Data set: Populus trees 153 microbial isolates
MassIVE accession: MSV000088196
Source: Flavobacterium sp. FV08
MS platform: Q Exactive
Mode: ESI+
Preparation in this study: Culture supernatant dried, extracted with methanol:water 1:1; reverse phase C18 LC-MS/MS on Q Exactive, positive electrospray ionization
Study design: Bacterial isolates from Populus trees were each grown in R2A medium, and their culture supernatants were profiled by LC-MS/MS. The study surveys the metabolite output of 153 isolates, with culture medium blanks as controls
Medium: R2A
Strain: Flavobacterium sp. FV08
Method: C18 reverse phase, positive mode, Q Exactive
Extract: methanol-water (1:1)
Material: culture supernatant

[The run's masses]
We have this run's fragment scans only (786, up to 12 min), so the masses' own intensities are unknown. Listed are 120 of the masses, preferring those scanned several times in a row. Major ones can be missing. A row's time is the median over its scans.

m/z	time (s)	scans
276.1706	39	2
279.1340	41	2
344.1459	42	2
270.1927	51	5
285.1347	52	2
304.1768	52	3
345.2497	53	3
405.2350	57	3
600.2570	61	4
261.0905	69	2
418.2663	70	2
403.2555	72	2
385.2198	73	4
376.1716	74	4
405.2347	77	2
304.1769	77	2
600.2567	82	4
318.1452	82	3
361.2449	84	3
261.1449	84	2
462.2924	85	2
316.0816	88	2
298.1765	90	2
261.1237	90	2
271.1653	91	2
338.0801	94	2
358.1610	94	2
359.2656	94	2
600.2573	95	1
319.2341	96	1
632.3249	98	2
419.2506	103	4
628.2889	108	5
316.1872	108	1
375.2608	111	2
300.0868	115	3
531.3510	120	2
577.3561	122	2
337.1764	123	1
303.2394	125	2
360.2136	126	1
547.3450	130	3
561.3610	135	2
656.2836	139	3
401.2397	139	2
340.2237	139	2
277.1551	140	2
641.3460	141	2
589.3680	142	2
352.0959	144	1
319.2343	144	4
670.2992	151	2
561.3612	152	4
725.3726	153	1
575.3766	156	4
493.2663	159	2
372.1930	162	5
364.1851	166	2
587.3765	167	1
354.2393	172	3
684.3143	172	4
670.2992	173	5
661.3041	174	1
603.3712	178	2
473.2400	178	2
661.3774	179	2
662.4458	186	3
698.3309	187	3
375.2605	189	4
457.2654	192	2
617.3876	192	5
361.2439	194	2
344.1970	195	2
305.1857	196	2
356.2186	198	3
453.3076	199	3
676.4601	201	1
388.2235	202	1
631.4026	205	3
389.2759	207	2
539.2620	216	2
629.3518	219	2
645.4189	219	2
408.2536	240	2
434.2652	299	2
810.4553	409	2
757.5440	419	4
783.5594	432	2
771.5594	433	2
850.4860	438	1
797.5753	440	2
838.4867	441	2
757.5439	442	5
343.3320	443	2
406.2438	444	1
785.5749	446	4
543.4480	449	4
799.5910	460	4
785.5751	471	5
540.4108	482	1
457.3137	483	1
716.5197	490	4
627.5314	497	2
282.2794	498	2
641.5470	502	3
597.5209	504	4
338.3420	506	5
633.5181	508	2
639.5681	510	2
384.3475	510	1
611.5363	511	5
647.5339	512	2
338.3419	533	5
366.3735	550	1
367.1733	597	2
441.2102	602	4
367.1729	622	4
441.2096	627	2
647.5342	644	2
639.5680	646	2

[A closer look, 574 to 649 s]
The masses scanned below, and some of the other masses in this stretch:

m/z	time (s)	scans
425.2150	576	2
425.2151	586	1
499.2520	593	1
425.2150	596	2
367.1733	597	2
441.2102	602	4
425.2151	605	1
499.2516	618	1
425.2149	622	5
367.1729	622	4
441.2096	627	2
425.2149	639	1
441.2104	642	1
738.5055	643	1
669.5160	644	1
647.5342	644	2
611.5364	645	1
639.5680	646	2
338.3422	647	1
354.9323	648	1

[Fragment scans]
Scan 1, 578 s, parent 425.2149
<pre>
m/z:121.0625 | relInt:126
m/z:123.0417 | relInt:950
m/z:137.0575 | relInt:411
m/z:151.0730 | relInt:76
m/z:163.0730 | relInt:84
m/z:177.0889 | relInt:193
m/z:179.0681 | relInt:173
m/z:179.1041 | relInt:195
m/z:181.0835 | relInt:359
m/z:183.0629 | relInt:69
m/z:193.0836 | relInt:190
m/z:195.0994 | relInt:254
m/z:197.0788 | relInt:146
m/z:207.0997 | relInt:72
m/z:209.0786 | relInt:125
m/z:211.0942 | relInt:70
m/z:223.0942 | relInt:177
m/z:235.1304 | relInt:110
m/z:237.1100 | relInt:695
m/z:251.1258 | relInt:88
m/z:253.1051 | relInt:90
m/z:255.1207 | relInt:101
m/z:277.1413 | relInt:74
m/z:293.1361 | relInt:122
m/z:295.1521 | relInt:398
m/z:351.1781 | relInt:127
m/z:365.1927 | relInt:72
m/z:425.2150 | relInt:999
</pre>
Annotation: C20H34NaO8+; most likely C20H34O8 as [M+Na]+. No structure assigned. Estimated probability 0.92.
Annotated peaks: 425.2150 = precursor; 351.1781 = C17H28NaO6+ (C3H6O2 lost); 295.1521 = C14H24NaO5+; 293.1361 = C14H22NaO5+; 277.1413 = C14H22NaO4+; 255.1207 = C11H20NaO5+; 253.1051 = C11H18NaO5+; 251.1258 = C12H20NaO4+; 237.1100 = C11H18NaO4+; 235.1304 = C12H20NaO3+; 223.0942 = C10H16NaO4+; 211.0942 = C9H16NaO4+; 209.0786 = C9H14NaO4+; 207.0997 = C10H16NaO3+; 197.0788 = C8H14NaO4+; 195.0994 = C9H16NaO3+; 193.0836 = C9H14NaO3+; 183.0629 = C7H12NaO4+; 181.0835 = C8H14NaO3+; 179.1041 = C9H16NaO2+; 179.0681 = C8H12NaO3+; 177.0889 = C9H14NaO2+; 163.0730 = C8H12NaO2+; 151.0730 = C7H12NaO2+; 137.0575 = C6H10NaO2+; 123.0417 = C5H8NaO2+; 121.0625 = C6H10NaO+

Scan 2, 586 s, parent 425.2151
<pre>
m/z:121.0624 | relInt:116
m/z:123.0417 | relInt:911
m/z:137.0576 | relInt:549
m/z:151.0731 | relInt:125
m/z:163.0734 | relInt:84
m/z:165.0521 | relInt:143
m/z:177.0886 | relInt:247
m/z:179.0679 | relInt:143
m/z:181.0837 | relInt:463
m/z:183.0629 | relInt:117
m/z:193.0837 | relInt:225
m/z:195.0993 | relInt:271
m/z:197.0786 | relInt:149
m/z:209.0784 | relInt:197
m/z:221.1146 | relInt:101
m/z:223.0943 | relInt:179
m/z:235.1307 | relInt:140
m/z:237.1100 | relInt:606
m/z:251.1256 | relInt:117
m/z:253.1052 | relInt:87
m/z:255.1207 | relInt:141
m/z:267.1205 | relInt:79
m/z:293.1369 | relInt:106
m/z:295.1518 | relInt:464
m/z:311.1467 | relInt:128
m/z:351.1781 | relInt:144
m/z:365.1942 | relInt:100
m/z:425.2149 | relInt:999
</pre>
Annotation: C20H34NaO8+; most likely C20H34O8 as [M+Na]+. No structure assigned. Estimated probability 0.92.
Annotated peaks: 425.2149 = precursor; 365.1942 = C18H30NaO6+ (C2H4O2 lost); 351.1781 = C17H28NaO6+ (C3H6O2 lost); 311.1467 = C14H24NaO6+; 295.1518 = C14H24NaO5+; 293.1369 = C14H22NaO5+; 267.1205 = C12H20NaO5+; 255.1207 = C11H20NaO5+; 253.1052 = C11H18NaO5+; 251.1256 = C12H20NaO4+; 237.1100 = C11H18NaO4+; 235.1307 = C12H20NaO3+; 223.0943 = C10H16NaO4+; 221.1146 = C11H18NaO3+; 209.0784 = C9H14NaO4+; 197.0786 = C8H14NaO4+; 195.0993 = C9H16NaO3+; 193.0837 = C9H14NaO3+; 183.0629 = C7H12NaO4+; 181.0837 = C8H14NaO3+; 179.0679 = C8H12NaO3+; 177.0886 = C9H14NaO2+; 165.0521 = C7H10NaO3+; 163.0734 = C8H12NaO2+; 151.0731 = C7H12NaO2+; 137.0576 = C6H10NaO2+; 123.0417 = C5H8NaO2+; 121.0624 = C6H10NaO+

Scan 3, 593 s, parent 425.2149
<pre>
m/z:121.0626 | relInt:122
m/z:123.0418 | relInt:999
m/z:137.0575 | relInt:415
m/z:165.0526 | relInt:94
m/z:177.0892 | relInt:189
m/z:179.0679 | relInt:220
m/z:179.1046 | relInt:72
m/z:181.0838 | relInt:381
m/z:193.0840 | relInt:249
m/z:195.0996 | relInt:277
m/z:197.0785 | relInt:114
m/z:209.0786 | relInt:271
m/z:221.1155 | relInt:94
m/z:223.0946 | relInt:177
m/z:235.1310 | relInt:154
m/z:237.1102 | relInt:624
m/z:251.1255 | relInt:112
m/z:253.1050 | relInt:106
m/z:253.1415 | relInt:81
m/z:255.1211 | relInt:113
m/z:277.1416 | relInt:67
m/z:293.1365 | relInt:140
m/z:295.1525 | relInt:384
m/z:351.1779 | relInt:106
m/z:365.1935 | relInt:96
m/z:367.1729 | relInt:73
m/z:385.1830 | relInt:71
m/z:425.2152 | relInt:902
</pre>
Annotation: C20H34NaO8+; most likely C20H34O8 as [M+Na]+. No structure assigned. Estimated probability 0.91.
Annotated peaks: 425.2152 = precursor; 385.1830 = C17H30NaO8+ (C3H4 lost); 367.1729 = C17H28NaO7+ (C3H6O lost); 365.1935 = C18H30NaO6+ (C2H4O2 lost); 351.1779 = C17H28NaO6+ (C3H6O2 lost); 295.1525 = C14H24NaO5+; 293.1365 = C14H22NaO5+; 277.1416 = C14H22NaO4+; 255.1211 = C11H20NaO5+; 253.1415 = C12H22NaO4+; 253.1050 = C11H18NaO5+; 251.1255 = C12H20NaO4+; 237.1102 = C11H18NaO4+; 235.1310 = C12H20NaO3+; 223.0946 = C10H16NaO4+; 221.1155 = C11H18NaO3+; 209.0786 = C9H14NaO4+; 197.0785 = C8H14NaO4+; 195.0996 = C9H16NaO3+; 193.0840 = C9H14NaO3+; 181.0838 = C8H14NaO3+; 179.1046 = C9H16NaO2+; 179.0679 = C8H12NaO3+; 177.0892 = C9H14NaO2+; 165.0526 = C7H10NaO3+; 137.0575 = C6H10NaO2+; 123.0418 = C5H8NaO2+; 121.0626 = C6H10NaO+

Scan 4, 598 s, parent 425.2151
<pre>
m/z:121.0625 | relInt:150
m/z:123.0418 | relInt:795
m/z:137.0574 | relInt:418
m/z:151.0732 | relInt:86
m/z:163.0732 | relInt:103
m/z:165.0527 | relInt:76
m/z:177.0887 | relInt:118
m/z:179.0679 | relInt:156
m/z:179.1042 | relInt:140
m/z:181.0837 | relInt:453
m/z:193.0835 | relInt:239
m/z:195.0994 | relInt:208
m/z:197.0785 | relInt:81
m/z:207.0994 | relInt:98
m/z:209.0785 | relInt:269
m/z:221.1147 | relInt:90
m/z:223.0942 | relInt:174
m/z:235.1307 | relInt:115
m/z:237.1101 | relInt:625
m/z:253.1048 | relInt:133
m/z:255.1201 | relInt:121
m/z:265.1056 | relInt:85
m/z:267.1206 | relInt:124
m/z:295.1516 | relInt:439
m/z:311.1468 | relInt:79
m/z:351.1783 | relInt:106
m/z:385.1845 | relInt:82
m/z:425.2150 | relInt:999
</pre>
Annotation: C20H34NaO8+; most likely C20H34O8 as [M+Na]+. No structure assigned. Estimated probability 0.91.
Annotated peaks: 425.2150 = precursor; 385.1845 = C17H30NaO8+ (C3H4 lost); 351.1783 = C17H28NaO6+ (C3H6O2 lost); 311.1468 = C14H24NaO6+; 295.1516 = C14H24NaO5+; 267.1206 = C12H20NaO5+; 265.1056 = C12H18NaO5+; 255.1201 = C11H20NaO5+; 253.1048 = C11H18NaO5+; 237.1101 = C11H18NaO4+; 235.1307 = C12H20NaO3+; 223.0942 = C10H16NaO4+; 221.1147 = C11H18NaO3+; 209.0785 = C9H14NaO4+; 207.0994 = C10H16NaO3+; 197.0785 = C8H14NaO4+; 195.0994 = C9H16NaO3+; 193.0835 = C9H14NaO3+; 181.0837 = C8H14NaO3+; 179.1042 = C9H16NaO2+; 179.0679 = C8H12NaO3+; 177.0887 = C9H14NaO2+; 165.0527 = C7H10NaO3+; 163.0732 = C8H12NaO2+; 151.0732 = C7H12NaO2+; 137.0574 = C6H10NaO2+; 123.0418 = C5H8NaO2+; 121.0625 = C6H10NaO+

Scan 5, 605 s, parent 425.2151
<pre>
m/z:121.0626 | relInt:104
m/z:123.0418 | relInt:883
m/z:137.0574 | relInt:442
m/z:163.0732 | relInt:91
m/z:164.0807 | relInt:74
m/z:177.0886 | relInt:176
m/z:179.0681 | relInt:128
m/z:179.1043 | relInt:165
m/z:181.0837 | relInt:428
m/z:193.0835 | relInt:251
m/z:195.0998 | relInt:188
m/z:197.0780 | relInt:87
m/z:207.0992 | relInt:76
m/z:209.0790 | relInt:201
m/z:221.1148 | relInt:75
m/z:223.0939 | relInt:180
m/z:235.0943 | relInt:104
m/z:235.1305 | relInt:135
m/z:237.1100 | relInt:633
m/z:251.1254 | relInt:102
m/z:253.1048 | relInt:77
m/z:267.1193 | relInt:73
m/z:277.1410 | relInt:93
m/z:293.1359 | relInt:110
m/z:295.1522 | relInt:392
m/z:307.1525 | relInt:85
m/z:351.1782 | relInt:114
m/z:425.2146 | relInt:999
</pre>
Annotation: C20H34NaO8+; most likely C20H34O8 as [M+Na]+. No structure assigned. Estimated probability 0.92.
Annotated peaks: 425.2146 = precursor; 351.1782 = C17H28NaO6+ (C3H6O2 lost); 307.1525 = C15H24NaO5+; 295.1522 = C14H24NaO5+; 293.1359 = C14H22NaO5+; 277.1410 = C14H22NaO4+; 253.1048 = C11H18NaO5+; 251.1254 = C12H20NaO4+; 237.1100 = C11H18NaO4+; 235.1305 = C12H20NaO3+; 235.0943 = C11H16NaO4+; 223.0939 = C10H16NaO4+; 221.1148 = C11H18NaO3+; 209.0790 = C9H14NaO4+; 207.0992 = C10H16NaO3+; 197.0780 = C8H14NaO4+; 195.0998 = C9H16NaO3+; 193.0835 = C9H14NaO3+; 181.0837 = C8H14NaO3+; 179.1043 = C9H16NaO2+; 179.0681 = C8H12NaO3+; 177.0886 = C9H14NaO2+; 163.0732 = C8H12NaO2+; 137.0574 = C6H10NaO2+; 123.0418 = C5H8NaO2+; 121.0626 = C6H10NaO+

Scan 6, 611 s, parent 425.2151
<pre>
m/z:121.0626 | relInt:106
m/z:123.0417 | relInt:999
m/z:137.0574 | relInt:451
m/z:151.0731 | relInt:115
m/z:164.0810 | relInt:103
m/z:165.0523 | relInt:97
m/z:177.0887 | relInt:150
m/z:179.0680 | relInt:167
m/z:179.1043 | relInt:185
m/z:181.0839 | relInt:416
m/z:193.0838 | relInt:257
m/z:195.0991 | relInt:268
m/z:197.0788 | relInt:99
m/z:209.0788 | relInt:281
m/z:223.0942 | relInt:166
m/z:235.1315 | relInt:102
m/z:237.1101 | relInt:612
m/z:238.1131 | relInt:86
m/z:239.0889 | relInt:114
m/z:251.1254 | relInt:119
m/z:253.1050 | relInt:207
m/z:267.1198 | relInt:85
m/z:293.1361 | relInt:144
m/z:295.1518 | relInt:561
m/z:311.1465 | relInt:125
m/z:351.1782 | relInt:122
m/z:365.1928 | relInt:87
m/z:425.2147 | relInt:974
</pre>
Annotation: C20H34NaO8+; most likely C20H34O8 as [M+Na]+. No structure assigned. Estimated probability 0.91.
Annotated peaks: 425.2147 = precursor; 351.1782 = C17H28NaO6+ (C3H6O2 lost); 311.1465 = C14H24NaO6+; 295.1518 = C14H24NaO5+; 293.1361 = C14H22NaO5+; 267.1198 = C12H20NaO5+; 253.1050 = C11H18NaO5+; 251.1254 = C12H20NaO4+; 239.0889 = C10H16NaO5+; 237.1101 = C11H18NaO4+; 235.1315 = C12H20NaO3+; 223.0942 = C10H16NaO4+; 209.0788 = C9H14NaO4+; 197.0788 = C8H14NaO4+; 195.0991 = C9H16NaO3+; 193.0838 = C9H14NaO3+; 181.0839 = C8H14NaO3+; 179.1043 = C9H16NaO2+; 179.0680 = C8H12NaO3+; 177.0887 = C9H14NaO2+; 165.0523 = C7H10NaO3+; 151.0731 = C7H12NaO2+; 137.0574 = C6H10NaO2+; 123.0417 = C5H8NaO2+; 121.0626 = C6H10NaO+

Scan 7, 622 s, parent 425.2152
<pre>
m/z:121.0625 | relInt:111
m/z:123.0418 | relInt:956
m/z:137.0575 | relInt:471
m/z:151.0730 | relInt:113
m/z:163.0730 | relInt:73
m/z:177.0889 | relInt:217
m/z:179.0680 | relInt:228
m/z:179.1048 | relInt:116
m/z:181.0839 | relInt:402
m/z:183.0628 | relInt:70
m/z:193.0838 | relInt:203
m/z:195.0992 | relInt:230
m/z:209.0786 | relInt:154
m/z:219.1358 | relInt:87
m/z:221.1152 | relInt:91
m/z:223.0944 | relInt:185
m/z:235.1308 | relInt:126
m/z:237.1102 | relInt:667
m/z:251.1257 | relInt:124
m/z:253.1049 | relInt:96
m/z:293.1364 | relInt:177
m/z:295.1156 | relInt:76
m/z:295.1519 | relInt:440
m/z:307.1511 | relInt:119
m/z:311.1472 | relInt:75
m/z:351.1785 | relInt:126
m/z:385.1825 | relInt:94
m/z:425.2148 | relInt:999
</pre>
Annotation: C20H34NaO8+; most likely C20H34O8 as [M+Na]+. No structure assigned. Estimated probability 0.92.
Annotated peaks: 425.2148 = precursor; 351.1785 = C17H28NaO6+ (C3H6O2 lost); 311.1472 = C14H24NaO6+; 307.1511 = C15H24NaO5+; 295.1519 = C14H24NaO5+; 295.1156 = C13H20NaO6+; 293.1364 = C14H22NaO5+; 253.1049 = C11H18NaO5+; 251.1257 = C12H20NaO4+; 237.1102 = C11H18NaO4+; 235.1308 = C12H20NaO3+; 223.0944 = C10H16NaO4+; 221.1152 = C11H18NaO3+; 219.1358 = C12H20NaO2+; 209.0786 = C9H14NaO4+; 195.0992 = C9H16NaO3+; 193.0838 = C9H14NaO3+; 183.0628 = C7H12NaO4+; 181.0839 = C8H14NaO3+; 179.1048 = C9H16NaO2+; 179.0680 = C8H12NaO3+; 177.0889 = C9H14NaO2+; 163.0730 = C8H12NaO2+; 151.0730 = C7H12NaO2+; 137.0575 = C6H10NaO2+; 123.0418 = C5H8NaO2+; 121.0625 = C6H10NaO+

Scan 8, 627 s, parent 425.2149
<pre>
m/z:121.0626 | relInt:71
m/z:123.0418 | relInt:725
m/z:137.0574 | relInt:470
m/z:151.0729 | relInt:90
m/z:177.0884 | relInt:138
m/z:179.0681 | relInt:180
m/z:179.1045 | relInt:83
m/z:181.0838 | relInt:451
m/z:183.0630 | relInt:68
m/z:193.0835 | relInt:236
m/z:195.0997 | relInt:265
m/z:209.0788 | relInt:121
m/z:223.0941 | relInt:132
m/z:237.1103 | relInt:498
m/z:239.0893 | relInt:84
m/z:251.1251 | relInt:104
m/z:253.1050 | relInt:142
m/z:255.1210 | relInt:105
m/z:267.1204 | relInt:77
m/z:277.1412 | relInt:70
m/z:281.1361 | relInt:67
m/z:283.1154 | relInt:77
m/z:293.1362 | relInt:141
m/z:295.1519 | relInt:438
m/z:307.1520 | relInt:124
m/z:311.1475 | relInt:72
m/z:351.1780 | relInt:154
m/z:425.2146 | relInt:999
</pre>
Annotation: C20H34NaO8+; most likely C20H34O8 as [M+Na]+. No structure assigned. Estimated probability 0.91.
Annotated peaks: 425.2146 = precursor; 351.1780 = C17H28NaO6+ (C3H6O2 lost); 311.1475 = C14H24NaO6+; 307.1520 = C15H24NaO5+; 295.1519 = C14H24NaO5+; 293.1362 = C14H22NaO5+; 283.1154 = C12H20NaO6+; 281.1361 = C13H22NaO5+; 277.1412 = C14H22NaO4+; 267.1204 = C12H20NaO5+; 255.1210 = C11H20NaO5+; 253.1050 = C11H18NaO5+; 251.1251 = C12H20NaO4+; 239.0893 = C10H16NaO5+; 237.1103 = C11H18NaO4+; 223.0941 = C10H16NaO4+; 209.0788 = C9H14NaO4+; 195.0997 = C9H16NaO3+; 193.0835 = C9H14NaO3+; 183.0630 = C7H12NaO4+; 181.0838 = C8H14NaO3+; 179.1045 = C9H16NaO2+; 179.0681 = C8H12NaO3+; 177.0884 = C9H14NaO2+; 151.0729 = C7H12NaO2+; 137.0574 = C6H10NaO2+; 123.0418 = C5H8NaO2+; 121.0626 = C6H10NaO+

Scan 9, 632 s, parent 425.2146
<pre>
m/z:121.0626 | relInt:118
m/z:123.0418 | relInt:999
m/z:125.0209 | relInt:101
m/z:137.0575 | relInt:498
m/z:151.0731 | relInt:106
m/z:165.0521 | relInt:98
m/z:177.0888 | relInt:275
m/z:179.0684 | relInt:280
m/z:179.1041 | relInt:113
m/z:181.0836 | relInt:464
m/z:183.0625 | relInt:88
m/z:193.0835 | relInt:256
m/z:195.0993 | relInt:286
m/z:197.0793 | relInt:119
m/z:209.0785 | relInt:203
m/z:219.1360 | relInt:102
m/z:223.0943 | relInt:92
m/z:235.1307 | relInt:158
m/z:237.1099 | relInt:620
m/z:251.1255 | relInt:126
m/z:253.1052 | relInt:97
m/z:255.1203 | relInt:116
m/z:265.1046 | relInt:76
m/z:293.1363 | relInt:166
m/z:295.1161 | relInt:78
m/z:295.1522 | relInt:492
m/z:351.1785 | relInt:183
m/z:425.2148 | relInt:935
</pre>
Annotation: C20H34NaO8+; most likely C20H34O8 as [M+Na]+. No structure assigned. Estimated probability 0.91.
Annotated peaks: 425.2148 = precursor; 351.1785 = C17H28NaO6+ (C3H6O2 lost); 295.1522 = C14H24NaO5+; 295.1161 = C13H20NaO6+; 293.1363 = C14H22NaO5+; 265.1046 = C12H18NaO5+; 255.1203 = C11H20NaO5+; 253.1052 = C11H18NaO5+; 251.1255 = C12H20NaO4+; 237.1099 = C11H18NaO4+; 235.1307 = C12H20NaO3+; 223.0943 = C10H16NaO4+; 219.1360 = C12H20NaO2+; 209.0785 = C9H14NaO4+; 197.0793 = C8H14NaO4+; 195.0993 = C9H16NaO3+; 193.0835 = C9H14NaO3+; 183.0625 = C7H12NaO4+; 181.0836 = C8H14NaO3+; 179.1041 = C9H16NaO2+; 179.0684 = C8H12NaO3+; 177.0888 = C9H14NaO2+; 165.0521 = C7H10NaO3+; 151.0731 = C7H12NaO2+; 137.0575 = C6H10NaO2+; 125.0209 = C4H6NaO3+; 123.0418 = C5H8NaO2+; 121.0626 = C6H10NaO+

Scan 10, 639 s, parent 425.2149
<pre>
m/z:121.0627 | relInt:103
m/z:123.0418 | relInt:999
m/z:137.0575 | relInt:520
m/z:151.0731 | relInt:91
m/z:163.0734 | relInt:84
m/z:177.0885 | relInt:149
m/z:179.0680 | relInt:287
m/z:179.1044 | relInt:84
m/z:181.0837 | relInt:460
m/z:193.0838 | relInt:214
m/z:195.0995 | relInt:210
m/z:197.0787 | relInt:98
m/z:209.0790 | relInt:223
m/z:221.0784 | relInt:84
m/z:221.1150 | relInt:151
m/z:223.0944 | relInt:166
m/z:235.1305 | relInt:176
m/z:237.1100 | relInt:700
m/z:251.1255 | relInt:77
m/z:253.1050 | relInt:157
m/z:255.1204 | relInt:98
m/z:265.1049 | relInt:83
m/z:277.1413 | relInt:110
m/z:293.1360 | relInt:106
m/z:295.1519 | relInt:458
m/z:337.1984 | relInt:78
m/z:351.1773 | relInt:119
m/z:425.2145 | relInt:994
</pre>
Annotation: C20H34NaO8+; most likely C20H34O8 as [M+Na]+. No structure assigned. Estimated probability 0.91.
Annotated peaks: 425.2145 = precursor; 351.1773 = C17H28NaO6+ (C3H6O2 lost); 337.1984 = C17H30NaO5+ (C3H4O3 lost); 295.1519 = C14H24NaO5+; 293.1360 = C14H22NaO5+; 277.1413 = C14H22NaO4+; 265.1049 = C12H18NaO5+; 255.1204 = C11H20NaO5+; 253.1050 = C11H18NaO5+; 251.1255 = C12H20NaO4+; 237.1100 = C11H18NaO4+; 235.1305 = C12H20NaO3+; 223.0944 = C10H16NaO4+; 221.1150 = C11H18NaO3+; 221.0784 = C10H14NaO4+; 209.0790 = C9H14NaO4+; 197.0787 = C8H14NaO4+; 195.0995 = C9H16NaO3+; 193.0838 = C9H14NaO3+; 181.0837 = C8H14NaO3+; 179.1044 = C9H16NaO2+; 179.0680 = C8H12NaO3+; 177.0885 = C9H14NaO2+; 163.0734 = C8H12NaO2+; 151.0731 = C7H12NaO2+; 137.0575 = C6H10NaO2+; 123.0418 = C5H8NaO2+; 121.0627 = C6H10NaO+

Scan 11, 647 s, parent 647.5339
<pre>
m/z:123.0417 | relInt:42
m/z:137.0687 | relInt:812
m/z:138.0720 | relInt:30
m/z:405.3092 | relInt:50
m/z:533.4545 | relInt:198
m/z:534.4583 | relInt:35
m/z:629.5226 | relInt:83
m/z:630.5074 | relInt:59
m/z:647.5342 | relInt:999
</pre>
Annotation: C37H72N2NaO5+; most likely C37H72N2O5 as [M+Na]+. No structure assigned. Estimated probability 0.93. Class: Carboxylic acids and derivatives.
Annotated peaks: 647.5342 = precursor; 630.5074 = C37H69NNaO5+ (NH3 lost); 629.5226 = C37H70N2NaO4+ (H2O lost); 533.4545 = C32H62NaO4+; 405.3092 = C22H42N2NaO3+; 137.0687 = C5H10N2NaO+; 123.0417 = C5H8NaO2+

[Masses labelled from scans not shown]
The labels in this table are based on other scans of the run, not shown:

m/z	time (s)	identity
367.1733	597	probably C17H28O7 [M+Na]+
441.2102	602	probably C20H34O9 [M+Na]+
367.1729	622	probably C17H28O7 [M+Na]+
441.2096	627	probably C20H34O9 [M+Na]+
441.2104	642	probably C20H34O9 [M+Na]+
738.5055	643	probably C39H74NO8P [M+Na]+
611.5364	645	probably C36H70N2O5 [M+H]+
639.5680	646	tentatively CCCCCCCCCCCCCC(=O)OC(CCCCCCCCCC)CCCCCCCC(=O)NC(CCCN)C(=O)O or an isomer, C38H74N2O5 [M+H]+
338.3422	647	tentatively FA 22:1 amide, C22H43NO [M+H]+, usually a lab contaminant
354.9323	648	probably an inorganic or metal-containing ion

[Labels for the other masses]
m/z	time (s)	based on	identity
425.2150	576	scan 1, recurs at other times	probably C20H34O8 [M+Na]+ (perhaps background, or a peak's tail)
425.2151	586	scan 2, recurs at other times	probably C20H34O8 [M+Na]+ (perhaps background, or a peak's tail)
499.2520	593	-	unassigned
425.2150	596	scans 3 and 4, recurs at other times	probably C20H34O8 [M+Na]+ (perhaps background, or a peak's tail)
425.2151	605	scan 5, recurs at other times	probably C20H34O8 [M+Na]+ (perhaps background, or a peak's tail)
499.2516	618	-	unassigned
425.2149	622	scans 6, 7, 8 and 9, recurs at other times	probably C20H34O8 [M+Na]+ (perhaps background, or a peak's tail)
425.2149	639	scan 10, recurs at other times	probably C20H34O8 [M+Na]+ (perhaps background, or a peak's tail)
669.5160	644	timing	probably [M+2Na-H]+ of the molecule that gives 647.5342 (C37H72N2O5)
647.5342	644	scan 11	probably C37H72N2O5 [M+Na]+

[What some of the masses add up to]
- At 644 s, 2 masses probably come from one molecule, C37H72N2O5: 647.5342 [M+Na]+ and 669.5160 [M+2Na-H]+.